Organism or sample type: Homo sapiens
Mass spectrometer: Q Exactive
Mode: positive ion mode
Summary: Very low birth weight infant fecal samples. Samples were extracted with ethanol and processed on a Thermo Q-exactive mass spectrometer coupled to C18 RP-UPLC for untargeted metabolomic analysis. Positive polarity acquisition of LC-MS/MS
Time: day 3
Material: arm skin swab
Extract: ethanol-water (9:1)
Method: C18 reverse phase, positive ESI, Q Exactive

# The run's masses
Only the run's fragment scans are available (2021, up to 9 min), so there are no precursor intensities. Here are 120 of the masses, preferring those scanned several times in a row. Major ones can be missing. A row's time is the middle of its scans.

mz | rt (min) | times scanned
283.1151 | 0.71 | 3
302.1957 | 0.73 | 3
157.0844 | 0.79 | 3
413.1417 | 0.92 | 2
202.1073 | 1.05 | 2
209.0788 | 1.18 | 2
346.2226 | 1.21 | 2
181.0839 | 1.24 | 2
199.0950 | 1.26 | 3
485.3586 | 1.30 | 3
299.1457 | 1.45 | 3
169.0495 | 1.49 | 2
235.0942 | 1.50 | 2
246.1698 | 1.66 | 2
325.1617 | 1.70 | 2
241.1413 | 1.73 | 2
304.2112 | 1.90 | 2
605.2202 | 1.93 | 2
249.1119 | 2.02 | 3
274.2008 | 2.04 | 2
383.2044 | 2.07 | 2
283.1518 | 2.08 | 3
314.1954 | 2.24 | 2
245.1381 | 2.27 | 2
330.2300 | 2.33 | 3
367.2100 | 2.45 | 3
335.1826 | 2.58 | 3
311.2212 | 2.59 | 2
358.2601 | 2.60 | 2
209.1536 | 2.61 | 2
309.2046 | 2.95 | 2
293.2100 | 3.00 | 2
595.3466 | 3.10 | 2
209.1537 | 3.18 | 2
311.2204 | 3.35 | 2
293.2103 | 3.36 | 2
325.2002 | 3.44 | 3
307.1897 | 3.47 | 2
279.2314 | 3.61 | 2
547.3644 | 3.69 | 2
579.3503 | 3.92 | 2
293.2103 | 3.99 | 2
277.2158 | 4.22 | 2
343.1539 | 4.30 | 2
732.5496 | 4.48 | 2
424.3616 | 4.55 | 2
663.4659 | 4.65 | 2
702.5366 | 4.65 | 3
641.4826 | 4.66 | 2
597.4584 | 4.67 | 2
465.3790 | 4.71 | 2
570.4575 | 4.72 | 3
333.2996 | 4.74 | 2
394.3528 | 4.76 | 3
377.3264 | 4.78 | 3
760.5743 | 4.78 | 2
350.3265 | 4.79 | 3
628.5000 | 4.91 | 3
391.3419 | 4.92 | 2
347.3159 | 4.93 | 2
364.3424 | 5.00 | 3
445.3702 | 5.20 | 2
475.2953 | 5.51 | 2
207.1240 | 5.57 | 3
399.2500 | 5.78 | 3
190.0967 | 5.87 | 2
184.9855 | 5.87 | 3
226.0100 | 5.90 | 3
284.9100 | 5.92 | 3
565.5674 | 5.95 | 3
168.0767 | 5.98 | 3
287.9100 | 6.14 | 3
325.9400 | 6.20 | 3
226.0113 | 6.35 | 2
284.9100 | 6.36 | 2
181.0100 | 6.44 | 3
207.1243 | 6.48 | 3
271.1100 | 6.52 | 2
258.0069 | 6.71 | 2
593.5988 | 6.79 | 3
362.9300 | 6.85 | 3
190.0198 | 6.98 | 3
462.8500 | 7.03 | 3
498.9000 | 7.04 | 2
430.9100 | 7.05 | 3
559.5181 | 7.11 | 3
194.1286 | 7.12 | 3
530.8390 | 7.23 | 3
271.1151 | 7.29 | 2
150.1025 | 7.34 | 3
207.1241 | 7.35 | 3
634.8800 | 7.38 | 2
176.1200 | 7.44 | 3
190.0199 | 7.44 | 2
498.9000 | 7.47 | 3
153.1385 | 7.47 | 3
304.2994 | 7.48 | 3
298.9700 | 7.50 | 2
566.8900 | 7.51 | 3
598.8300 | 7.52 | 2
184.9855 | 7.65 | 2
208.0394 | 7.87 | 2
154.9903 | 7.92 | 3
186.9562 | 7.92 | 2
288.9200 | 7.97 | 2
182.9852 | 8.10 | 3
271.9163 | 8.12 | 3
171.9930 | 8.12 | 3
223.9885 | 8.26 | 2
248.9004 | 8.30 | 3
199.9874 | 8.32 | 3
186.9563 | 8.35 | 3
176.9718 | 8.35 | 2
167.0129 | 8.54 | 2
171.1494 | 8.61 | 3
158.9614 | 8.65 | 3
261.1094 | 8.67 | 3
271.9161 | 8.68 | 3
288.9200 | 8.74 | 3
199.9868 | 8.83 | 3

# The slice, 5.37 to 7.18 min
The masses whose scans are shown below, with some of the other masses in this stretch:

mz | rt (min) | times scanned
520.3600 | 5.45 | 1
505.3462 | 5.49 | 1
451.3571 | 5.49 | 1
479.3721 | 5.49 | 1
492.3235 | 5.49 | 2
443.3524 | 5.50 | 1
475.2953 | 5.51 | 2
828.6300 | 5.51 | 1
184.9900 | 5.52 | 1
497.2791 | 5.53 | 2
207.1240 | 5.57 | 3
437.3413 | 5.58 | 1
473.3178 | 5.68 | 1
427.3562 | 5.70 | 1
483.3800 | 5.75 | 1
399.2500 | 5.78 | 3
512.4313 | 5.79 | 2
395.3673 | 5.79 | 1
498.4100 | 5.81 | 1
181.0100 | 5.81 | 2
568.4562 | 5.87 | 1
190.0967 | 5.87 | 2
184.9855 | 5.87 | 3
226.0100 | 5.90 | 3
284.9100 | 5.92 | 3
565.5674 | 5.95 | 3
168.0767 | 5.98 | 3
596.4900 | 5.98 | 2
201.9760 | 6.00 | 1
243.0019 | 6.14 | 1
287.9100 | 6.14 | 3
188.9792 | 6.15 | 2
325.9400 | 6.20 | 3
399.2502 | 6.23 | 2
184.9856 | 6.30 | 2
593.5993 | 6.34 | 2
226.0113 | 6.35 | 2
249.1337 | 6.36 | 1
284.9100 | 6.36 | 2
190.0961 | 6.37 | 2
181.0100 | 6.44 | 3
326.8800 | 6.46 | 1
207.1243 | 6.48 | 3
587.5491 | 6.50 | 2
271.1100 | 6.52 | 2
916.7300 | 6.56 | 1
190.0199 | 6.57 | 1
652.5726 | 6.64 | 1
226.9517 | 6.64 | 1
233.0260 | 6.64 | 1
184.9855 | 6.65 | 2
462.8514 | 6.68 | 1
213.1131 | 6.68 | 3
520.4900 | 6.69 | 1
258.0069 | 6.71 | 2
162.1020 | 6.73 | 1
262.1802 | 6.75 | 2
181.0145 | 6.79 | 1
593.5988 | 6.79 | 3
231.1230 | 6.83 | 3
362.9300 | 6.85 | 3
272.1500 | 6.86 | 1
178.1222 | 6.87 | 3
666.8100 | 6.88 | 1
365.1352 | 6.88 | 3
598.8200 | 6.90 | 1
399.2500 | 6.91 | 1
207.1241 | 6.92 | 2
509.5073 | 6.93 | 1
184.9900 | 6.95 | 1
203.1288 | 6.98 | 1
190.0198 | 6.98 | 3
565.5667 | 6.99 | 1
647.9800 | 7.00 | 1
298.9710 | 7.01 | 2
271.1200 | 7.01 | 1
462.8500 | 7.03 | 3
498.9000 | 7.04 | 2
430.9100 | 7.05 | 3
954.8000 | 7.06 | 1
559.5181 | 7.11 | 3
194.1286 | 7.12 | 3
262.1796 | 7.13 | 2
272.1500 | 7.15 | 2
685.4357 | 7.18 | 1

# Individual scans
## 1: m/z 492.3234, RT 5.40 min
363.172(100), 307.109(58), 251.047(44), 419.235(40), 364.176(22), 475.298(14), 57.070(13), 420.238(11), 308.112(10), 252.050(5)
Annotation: Tentatively bis(2,4-ditert-butylphenyl) hydrogen phosphate, CC(C)(C)c1ccc(OP(=O)(O)Oc2ccc(C(C)(C)C)cc2C(C)(C)C)c(C(C)(C)C)c1 (C28H43O4P, [M+NH4]+). Confidence 0.63. Likely class: Organic phosphoric acids and derivatives.
Annotated peaks: 57.070 C4H9+ | 251.047 C12H12O4P+ | 307.109 C16H20O4P+ loss of C12H27N | 363.172 C20H28O4P+ loss of C8H19N | 419.235 C24H36O4P+ loss of C4H11N | 475.298 C28H44O4P+ loss of NH3
Possible structures for C28H43O4P [M+NH4]+ (probability): bis(2,4-ditert-butylphenyl) hydrogen phosphate, CC(C)(C)c1ccc(OP(=O)(O)Oc2ccc(C(C)(C)C)cc2C(C)(C)C)c(C(C)(C)C)c1: 0.63 | bis(2,6-ditert-butylphenyl) hydrogen phosphate, CC(C)(C)c1cccc(C(C)(C)C)c1OP(=O)(O)Oc1c(C(C)(C)C)cccc1C(C)(C)C: 0.04 | bis(3,5-ditert-butylphenyl) hydrogen phosphate, CC(C)(C)c1cc(OP(=O)(O)Oc2cc(C(C)(C)C)cc(C(C)(C)C)c2)cc(C(C)(C)C)c1: 0.03 | none of these: 0.30

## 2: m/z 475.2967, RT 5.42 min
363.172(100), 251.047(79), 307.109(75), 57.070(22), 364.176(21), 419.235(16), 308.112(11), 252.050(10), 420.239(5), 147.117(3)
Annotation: Comes out with scan 1, and the two masses fit one molecule, C28H43O4P, as [M+NH4]+ there and [M+H]+ here. So this ion is probably C28H44O4P+.
Annotated peaks: 57.070 C4H9+ | 251.047 C12H12O4P+ | 307.109 C16H20O4P+ loss of C12H24 | 363.172 C20H28O4P+ loss of C8H16 | 419.235 C24H36O4P+ loss of C4H8

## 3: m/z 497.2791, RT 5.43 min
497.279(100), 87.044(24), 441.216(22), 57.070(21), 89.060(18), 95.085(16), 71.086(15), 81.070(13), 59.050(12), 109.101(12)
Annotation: Appears at about the same time as scan 1, and the two masses fit one molecule, C28H43O4P, as [M+NH4]+ there and [M+Na]+ here. That would make the ion C28H43NaO4P+.
Annotated peaks: 57.070 C4H9+ | 59.050 C3H7O+ | 71.086 C5H11+ | 81.070 C6H9+ | 95.085 C7H11+ | 109.101 C8H13+ | 441.216 C24H35NaO4P+ loss of C4H8 | 497.279 C28H43NaO4P+ (precursor)

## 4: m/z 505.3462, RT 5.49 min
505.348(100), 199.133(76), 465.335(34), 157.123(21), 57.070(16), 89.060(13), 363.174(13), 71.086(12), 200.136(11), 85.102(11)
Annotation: By mass alone: 89.060 C4H9O2+, 85.102 C6H13+, 71.086 C5H11+, 57.070 C4H9+. No formula scored well. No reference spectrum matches.

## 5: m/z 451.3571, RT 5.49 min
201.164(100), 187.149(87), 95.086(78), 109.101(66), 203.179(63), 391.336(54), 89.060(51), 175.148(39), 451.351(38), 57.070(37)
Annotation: [M+H-H2O]+ of C31H48O3, probably methyl betulonate, C=C(C)C1CCC2(C(=O)OC)CCC3(C)C(CCC4C5(C)CCC(=O)C(C)(C)C5CCC43C)C12. Confidence 0.71.
Annotated peaks: 57.070 C4H9+ | 95.086 C7H11+ | 109.101 C8H13+ | 175.148 C13H19+ | 187.149 C14H19+ | 201.164 C15H21+ | 203.179 C15H23+ | 391.336 C29H43+ loss of C2H4O2
Possible structures for C31H48O3 [M+H-H2O]+ (probability): methyl betulonate, C=C(C)C1CCC2(C(=O)OC)CCC3(C)C(CCC4C5(C)CCC(=O)C(C)(C)C5CCC43C)C12: 0.71 | none of these: 0.29

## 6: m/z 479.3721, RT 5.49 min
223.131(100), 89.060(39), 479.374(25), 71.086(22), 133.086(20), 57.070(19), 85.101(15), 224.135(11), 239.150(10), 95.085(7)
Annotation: Best ion formula, uncertain: C27H52NaO5+. Confidence 0.78.
Annotated peaks: 57.070 C4H9+ | 71.086 C5H11+ | 85.101 C6H13+ | 95.085 C7H11+ | 223.131 C11H20NaO3+ | 479.374 C27H52NaO5+ (precursor)

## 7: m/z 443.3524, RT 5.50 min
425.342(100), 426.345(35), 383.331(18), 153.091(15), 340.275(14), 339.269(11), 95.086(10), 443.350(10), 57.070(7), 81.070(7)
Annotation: Ion C29H47O3+, likely [M+H]+ of C29H46O3; structure open. Confidence 0.83.
Annotated peaks: 57.070 C4H9+ | 81.070 C6H9+ | 95.086 C7H11+ | 153.091 C9H13O2+ | 339.269 C24H35O+ loss of C5H12O2 | 340.275 C24H36O+• | 383.331 C27H43O+ loss of C2H4O2 | 425.342 C29H45O2+ loss of H2O | 443.350 C29H47O3+ (precursor)
Possible structures for C29H46O3 [M+H]+ (probability): 7-Oxocholesteryl acetate, CC(=O)OC1CCC2(C)C(=CC(=O)C3C2CCC2(C)C(C(C)CCCC(C)C)CCC32)C1: 0.24 | CC(=O)C1(O)CCC2(C)C(=CC(=O)C3C2CCC2(C)C(C(C)CCCC(C)C)CCC32)C1: 0.04 | none of these: 0.72

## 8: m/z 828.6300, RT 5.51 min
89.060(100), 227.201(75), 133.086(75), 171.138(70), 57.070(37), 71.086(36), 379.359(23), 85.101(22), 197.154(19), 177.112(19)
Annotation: By mass alone: 89.060 C4H9O2+, 85.101 C6H13+, 71.086 C5H11+, 57.070 C4H9+. No formula scored well. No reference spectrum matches.

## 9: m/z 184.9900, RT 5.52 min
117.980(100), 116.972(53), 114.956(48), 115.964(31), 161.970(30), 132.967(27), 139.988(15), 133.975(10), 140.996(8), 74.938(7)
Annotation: Likely inorganic or metal-containing ion. Confidence 0.80.

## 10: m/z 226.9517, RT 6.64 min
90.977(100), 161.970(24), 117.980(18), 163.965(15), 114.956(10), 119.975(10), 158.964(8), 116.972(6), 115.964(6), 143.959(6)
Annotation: Likely salt cluster ion. Confidence 0.80.

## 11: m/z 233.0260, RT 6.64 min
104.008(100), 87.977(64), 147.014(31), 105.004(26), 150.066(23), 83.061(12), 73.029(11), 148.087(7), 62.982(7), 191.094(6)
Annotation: By mass alone: 73.029 C3H5O2+. No formula scored well. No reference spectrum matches.

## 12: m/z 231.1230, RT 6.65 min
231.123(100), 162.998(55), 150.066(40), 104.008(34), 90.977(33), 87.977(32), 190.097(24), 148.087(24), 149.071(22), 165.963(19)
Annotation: Best ion formula, uncertain: C12H15N4O+. This scan alone may not settle the call.

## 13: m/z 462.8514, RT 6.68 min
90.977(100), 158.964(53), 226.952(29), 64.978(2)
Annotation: Probably not a sample metabolite as such: salt cluster ion, C4H8O10Cl2Na6K+. Confidence 0.87.

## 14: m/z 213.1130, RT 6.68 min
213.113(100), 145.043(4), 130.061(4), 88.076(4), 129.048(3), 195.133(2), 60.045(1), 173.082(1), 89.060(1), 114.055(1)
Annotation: Best ion formula, uncertain: C12H13N4+. This ion alone may not settle the call.

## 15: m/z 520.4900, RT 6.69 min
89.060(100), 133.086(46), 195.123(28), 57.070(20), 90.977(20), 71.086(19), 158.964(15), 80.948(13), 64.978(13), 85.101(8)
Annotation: Ion C30H66NO5+, likely [M+NH4]+ of C30H62O5; structure open. This scan alone may not settle the call. Confidence 0.79.
Annotated peaks: 57.070 C4H9+ | 71.086 C5H11+ | 85.101 C6H13+ | 195.123 C8H19O5+
Possible structures for C30H62O5 [M+NH4]+ (probability): 2-[2-[2-(2-docosoxyethoxy)ethoxy]ethoxy]ethanol, CCCCCCCCCCCCCCCCCCCCCCOCCOCCOCCOCCO: 0.41 | none of these: 0.59

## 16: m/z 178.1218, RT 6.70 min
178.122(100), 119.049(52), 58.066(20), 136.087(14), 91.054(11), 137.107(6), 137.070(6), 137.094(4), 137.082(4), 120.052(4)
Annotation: Ion C11H16NO+, likely [M]+ of C11H16NO; structure open. This scan alone may not settle the call. Confidence 0.73.
Annotated peaks: 58.066 C3H8N+ loss of C8H8O | 91.054 C7H7+ loss of C4H9NO | 119.049 C8H7O+ loss of C3H9N | 178.122 C11H16NO+ (precursor)
Possible structures for C11H16NO [M]+ (probability): trimethyl(phenacyl)azanium, C[N+](C)(C)CC(=O)c1ccccc1: 0.26 | (3-formylphenyl)methyl-trimethylazanium, C[N+](C)(C)Cc1cccc(C=O)c1: 0.03 | (2-formylphenyl)methyl-trimethylazanium, C[N+](C)(C)Cc1ccccc1C=O: 0.03 | none of these: 0.68

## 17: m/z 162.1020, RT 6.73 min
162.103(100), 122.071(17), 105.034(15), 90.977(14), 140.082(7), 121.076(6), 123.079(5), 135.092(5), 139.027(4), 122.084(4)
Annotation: Composition C9H12N3+; not identified further.

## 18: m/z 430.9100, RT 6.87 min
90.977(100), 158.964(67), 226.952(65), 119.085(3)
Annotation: Likely salt cluster ion. Confidence 0.80.

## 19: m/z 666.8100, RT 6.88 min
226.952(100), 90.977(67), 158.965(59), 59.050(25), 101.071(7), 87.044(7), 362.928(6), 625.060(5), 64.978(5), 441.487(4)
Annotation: Likely inorganic or metal-containing ion. Confidence 0.80.

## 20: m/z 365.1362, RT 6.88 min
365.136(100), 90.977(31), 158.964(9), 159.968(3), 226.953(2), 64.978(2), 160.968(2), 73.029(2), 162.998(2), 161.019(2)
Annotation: Best ion formula, uncertain: C20H22NaO5+. This ion alone may not settle the call.

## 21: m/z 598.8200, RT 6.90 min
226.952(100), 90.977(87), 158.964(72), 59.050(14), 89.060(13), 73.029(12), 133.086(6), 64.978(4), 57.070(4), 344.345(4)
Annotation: Likely inorganic or metal-containing ion. Confidence 0.80.

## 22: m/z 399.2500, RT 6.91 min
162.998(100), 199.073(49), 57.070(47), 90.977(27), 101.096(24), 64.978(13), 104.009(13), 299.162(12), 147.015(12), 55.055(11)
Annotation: [M+H]+ of C18H39O7P, probably Tri(butoxyethyl)phosphate, CCCCOCCOP(=O)(OCCOCCCC)OCCOCCCC. Confidence 0.88.
Annotated peaks: 55.055 C4H7+ | 57.070 C4H9+ | 101.096 C6H13O+ | 199.073 C6H16O5P+ | 299.162 C12H28O6P+ loss of C6H12O
Possible structures for C18H39O7P [M+H]+ (probability): Tri(butoxyethyl)phosphate, CCCCOCCOP(=O)(OCCOCCCC)OCCOCCCC: 0.88 | none of these: 0.12

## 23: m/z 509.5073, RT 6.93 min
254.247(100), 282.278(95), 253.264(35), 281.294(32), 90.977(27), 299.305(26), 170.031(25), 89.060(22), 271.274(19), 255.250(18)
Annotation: Likely N-[2-(tetradecanoylamino)ethyl]hexadecanamide, CCCCCCCCCCCCCCCC(=O)NCCNC(=O)CCCCCCCCCCCCC or a close isomer (C32H64N2O2, [M+H]+). Confidence 0.77.
Annotated peaks: 253.264 C16H33N2+ | 254.247 C16H32NO+ | 271.274 C16H35N2O+ | 281.294 C18H37N2+ | 282.278 C18H36NO+ | 299.305 C18H39N2O+

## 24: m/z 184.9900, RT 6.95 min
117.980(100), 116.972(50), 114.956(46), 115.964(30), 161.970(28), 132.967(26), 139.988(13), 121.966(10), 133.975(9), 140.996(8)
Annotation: Likely inorganic or metal-containing ion. Confidence 0.80.

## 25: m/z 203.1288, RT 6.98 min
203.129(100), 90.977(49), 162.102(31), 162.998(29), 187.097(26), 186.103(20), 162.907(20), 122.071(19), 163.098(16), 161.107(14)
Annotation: Composition C11H15N4+; not identified further. This ion alone may not settle the call. Confidence 0.94.
Annotated peaks: 122.071 C6H8N3+ loss of C5H7N | 161.107 C10H13N2+ loss of CH2N2 | 162.102 C9H12N3+ loss of C2H3N | 163.098 C8H11N4+ loss of C3H4 | 186.103 C11H12N3+ loss of NH3 | 187.097 C10H11N4+ loss of CH4 | 203.129 C11H15N4+ (precursor)

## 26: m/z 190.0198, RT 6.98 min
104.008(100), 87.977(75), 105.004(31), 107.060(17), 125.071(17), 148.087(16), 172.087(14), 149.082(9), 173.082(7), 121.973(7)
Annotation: No formula scored well. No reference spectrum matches.

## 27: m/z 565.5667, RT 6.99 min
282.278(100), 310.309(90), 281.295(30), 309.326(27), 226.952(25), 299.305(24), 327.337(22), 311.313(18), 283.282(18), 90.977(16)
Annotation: Likely N-[2-(hexadecanoylamino)ethyl]octadecanamide, CCCCCCCCCCCCCCCCCC(=O)NCCNC(=O)CCCCCCCCCCCCCCC or a close isomer (C36H72N2O2, [M+H]+). Confidence 0.73. Likely class: Fatty Acyls.
Annotated peaks: 281.295 C18H37N2+ | 282.278 C18H36NO+ | 299.305 C18H39N2O+ | 309.326 C20H41N2+ | 310.309 C20H40NO+ | 327.337 C20H43N2O+

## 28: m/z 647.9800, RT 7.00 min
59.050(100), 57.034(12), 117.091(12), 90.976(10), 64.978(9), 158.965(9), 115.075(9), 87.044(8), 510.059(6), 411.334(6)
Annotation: By mass alone: 87.044 C4H7O2+, 59.050 C3H7O+, 57.034 C3H5O+. No formula scored well. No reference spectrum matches.

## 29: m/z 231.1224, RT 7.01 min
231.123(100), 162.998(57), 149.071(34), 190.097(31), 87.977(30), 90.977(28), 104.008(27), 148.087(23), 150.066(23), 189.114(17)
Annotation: Best ion formula, uncertain: C12H15N4O+. This scan alone may not settle the call.

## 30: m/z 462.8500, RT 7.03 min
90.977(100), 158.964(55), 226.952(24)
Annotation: Probably not a sample metabolite as such: salt cluster ion, C4H8O10Cl2Na6K+. Confidence 0.87.

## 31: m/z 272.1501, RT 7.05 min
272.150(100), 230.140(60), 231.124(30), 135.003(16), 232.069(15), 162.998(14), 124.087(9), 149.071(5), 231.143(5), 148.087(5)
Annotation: Neutral losses: C2H2O to 230.140. Tentative formulas, best first: C13H22NO5+, score 0.31. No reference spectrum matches.

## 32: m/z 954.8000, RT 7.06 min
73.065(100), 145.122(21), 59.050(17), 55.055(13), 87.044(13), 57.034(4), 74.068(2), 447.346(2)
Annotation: By mass alone: 87.044 C4H7O2+, 59.050 C3H7O+, 55.055 C4H7+. No formula scored well. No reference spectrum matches.

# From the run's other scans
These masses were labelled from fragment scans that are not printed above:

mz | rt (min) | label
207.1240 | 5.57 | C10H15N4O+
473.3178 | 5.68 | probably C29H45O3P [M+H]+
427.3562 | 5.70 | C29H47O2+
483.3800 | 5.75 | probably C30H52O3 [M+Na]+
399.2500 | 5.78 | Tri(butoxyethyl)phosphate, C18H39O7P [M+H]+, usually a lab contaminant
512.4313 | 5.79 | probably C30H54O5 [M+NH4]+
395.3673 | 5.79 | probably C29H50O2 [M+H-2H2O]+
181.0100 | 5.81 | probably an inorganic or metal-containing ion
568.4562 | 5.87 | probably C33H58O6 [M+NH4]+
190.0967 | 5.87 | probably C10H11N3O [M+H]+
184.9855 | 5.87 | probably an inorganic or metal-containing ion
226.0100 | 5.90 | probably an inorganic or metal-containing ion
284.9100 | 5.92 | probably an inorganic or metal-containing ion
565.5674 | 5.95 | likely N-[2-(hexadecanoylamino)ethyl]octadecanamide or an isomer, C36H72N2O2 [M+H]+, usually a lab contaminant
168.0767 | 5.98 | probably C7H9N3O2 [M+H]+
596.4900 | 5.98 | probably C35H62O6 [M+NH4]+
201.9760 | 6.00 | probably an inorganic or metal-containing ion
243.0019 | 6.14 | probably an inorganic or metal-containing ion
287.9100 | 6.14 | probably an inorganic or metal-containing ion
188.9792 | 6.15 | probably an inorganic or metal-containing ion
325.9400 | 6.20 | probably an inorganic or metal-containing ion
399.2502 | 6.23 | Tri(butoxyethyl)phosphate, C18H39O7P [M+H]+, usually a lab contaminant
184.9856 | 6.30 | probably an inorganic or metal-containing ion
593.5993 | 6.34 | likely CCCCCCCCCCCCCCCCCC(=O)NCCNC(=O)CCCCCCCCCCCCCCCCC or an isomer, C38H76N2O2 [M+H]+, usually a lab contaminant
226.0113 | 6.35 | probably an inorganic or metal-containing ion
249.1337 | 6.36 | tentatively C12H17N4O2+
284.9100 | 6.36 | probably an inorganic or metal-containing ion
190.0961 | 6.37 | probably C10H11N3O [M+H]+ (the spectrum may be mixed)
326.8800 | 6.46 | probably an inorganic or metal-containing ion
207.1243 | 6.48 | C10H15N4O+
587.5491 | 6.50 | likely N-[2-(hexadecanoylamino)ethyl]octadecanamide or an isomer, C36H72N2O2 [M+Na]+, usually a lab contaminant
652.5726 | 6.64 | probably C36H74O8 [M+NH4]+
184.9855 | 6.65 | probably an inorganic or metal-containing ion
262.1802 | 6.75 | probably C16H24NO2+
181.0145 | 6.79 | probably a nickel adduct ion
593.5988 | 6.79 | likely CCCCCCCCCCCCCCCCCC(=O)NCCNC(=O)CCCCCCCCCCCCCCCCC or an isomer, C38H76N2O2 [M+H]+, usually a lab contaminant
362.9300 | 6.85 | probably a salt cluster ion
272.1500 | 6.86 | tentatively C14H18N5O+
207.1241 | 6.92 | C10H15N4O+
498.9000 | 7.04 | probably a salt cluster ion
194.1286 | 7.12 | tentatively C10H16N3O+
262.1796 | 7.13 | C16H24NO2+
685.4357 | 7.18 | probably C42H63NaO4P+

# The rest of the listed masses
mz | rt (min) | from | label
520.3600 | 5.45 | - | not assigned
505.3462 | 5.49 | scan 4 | not assigned
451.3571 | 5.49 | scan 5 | likely methyl betulonate, C31H48O3 [M+H-H2O]+
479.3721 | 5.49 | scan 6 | tentatively C27H52NaO5+
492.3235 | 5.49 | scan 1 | tentatively bis(2,4-ditert-butylphenyl) hydrogen phosphate, C28H43O4P [M+NH4]+, usually a lab contaminant
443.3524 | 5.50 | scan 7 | probably C29H46O3 [M+H]+
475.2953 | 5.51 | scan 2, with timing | probably [M+H]+ of the molecule that gives 492.3235 (C28H43O4P), usually a lab contaminant
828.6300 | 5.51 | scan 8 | not assigned
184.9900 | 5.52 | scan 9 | probably an inorganic or metal-containing ion
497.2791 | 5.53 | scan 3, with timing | probably [M+Na]+ of the molecule that gives 492.3235 (C28H43O4P), usually a lab contaminant
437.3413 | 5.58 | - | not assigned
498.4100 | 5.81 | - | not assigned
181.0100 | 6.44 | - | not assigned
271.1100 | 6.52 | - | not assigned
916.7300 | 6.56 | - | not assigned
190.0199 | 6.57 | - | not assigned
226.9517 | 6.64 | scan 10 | probably a salt cluster ion
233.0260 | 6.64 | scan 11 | not assigned
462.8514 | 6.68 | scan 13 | probably a salt cluster ion
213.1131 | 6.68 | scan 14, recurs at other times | tentatively C12H13N4+ (perhaps background, or a peak's tail)
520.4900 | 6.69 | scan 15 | probably C30H62O5 [M+NH4]+
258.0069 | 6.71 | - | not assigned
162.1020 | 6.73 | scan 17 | probably C9H12N3+
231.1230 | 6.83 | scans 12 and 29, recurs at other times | tentatively C12H15N4O+ (perhaps background, or a peak's tail)
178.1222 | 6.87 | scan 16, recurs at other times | probably C11H16NO [M]+ (perhaps background, or a peak's tail)
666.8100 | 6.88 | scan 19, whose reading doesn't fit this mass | not assigned
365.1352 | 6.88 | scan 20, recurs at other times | tentatively C20H22NaO5+ (perhaps background, or a peak's tail)
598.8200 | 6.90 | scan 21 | probably an inorganic or metal-containing ion
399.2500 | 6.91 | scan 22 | likely Tri(butoxyethyl)phosphate, C18H39O7P [M+H]+, usually a lab contaminant
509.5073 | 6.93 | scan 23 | likely N-[2-(tetradecanoylamino)ethyl]hexadecanamide or an isomer, C32H64N2O2 [M+H]+, usually a lab contaminant
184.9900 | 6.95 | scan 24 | probably an inorganic or metal-containing ion
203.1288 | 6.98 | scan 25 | probably C11H15N4+
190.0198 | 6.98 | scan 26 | not assigned
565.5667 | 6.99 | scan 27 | likely N-[2-(hexadecanoylamino)ethyl]octadecanamide or an isomer, C36H72N2O2 [M+H]+, usually a lab contaminant
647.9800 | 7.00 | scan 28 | not assigned
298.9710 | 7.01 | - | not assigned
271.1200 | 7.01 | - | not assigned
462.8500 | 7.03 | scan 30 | probably a salt cluster ion
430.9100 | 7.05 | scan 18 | probably a salt cluster ion
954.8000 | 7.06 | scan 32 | not assigned
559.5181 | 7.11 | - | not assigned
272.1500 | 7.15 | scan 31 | not assigned

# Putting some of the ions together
- At 5.49 min, 3 masses probably come from one molecule, tentatively bis(2,4-ditert-butylphenyl) hydrogen phosphate (C28H43O4P), usually a lab contaminant: 492.3235 [M+NH4]+, 475.2953 [M+H]+ and 497.2791 [M+Na]+.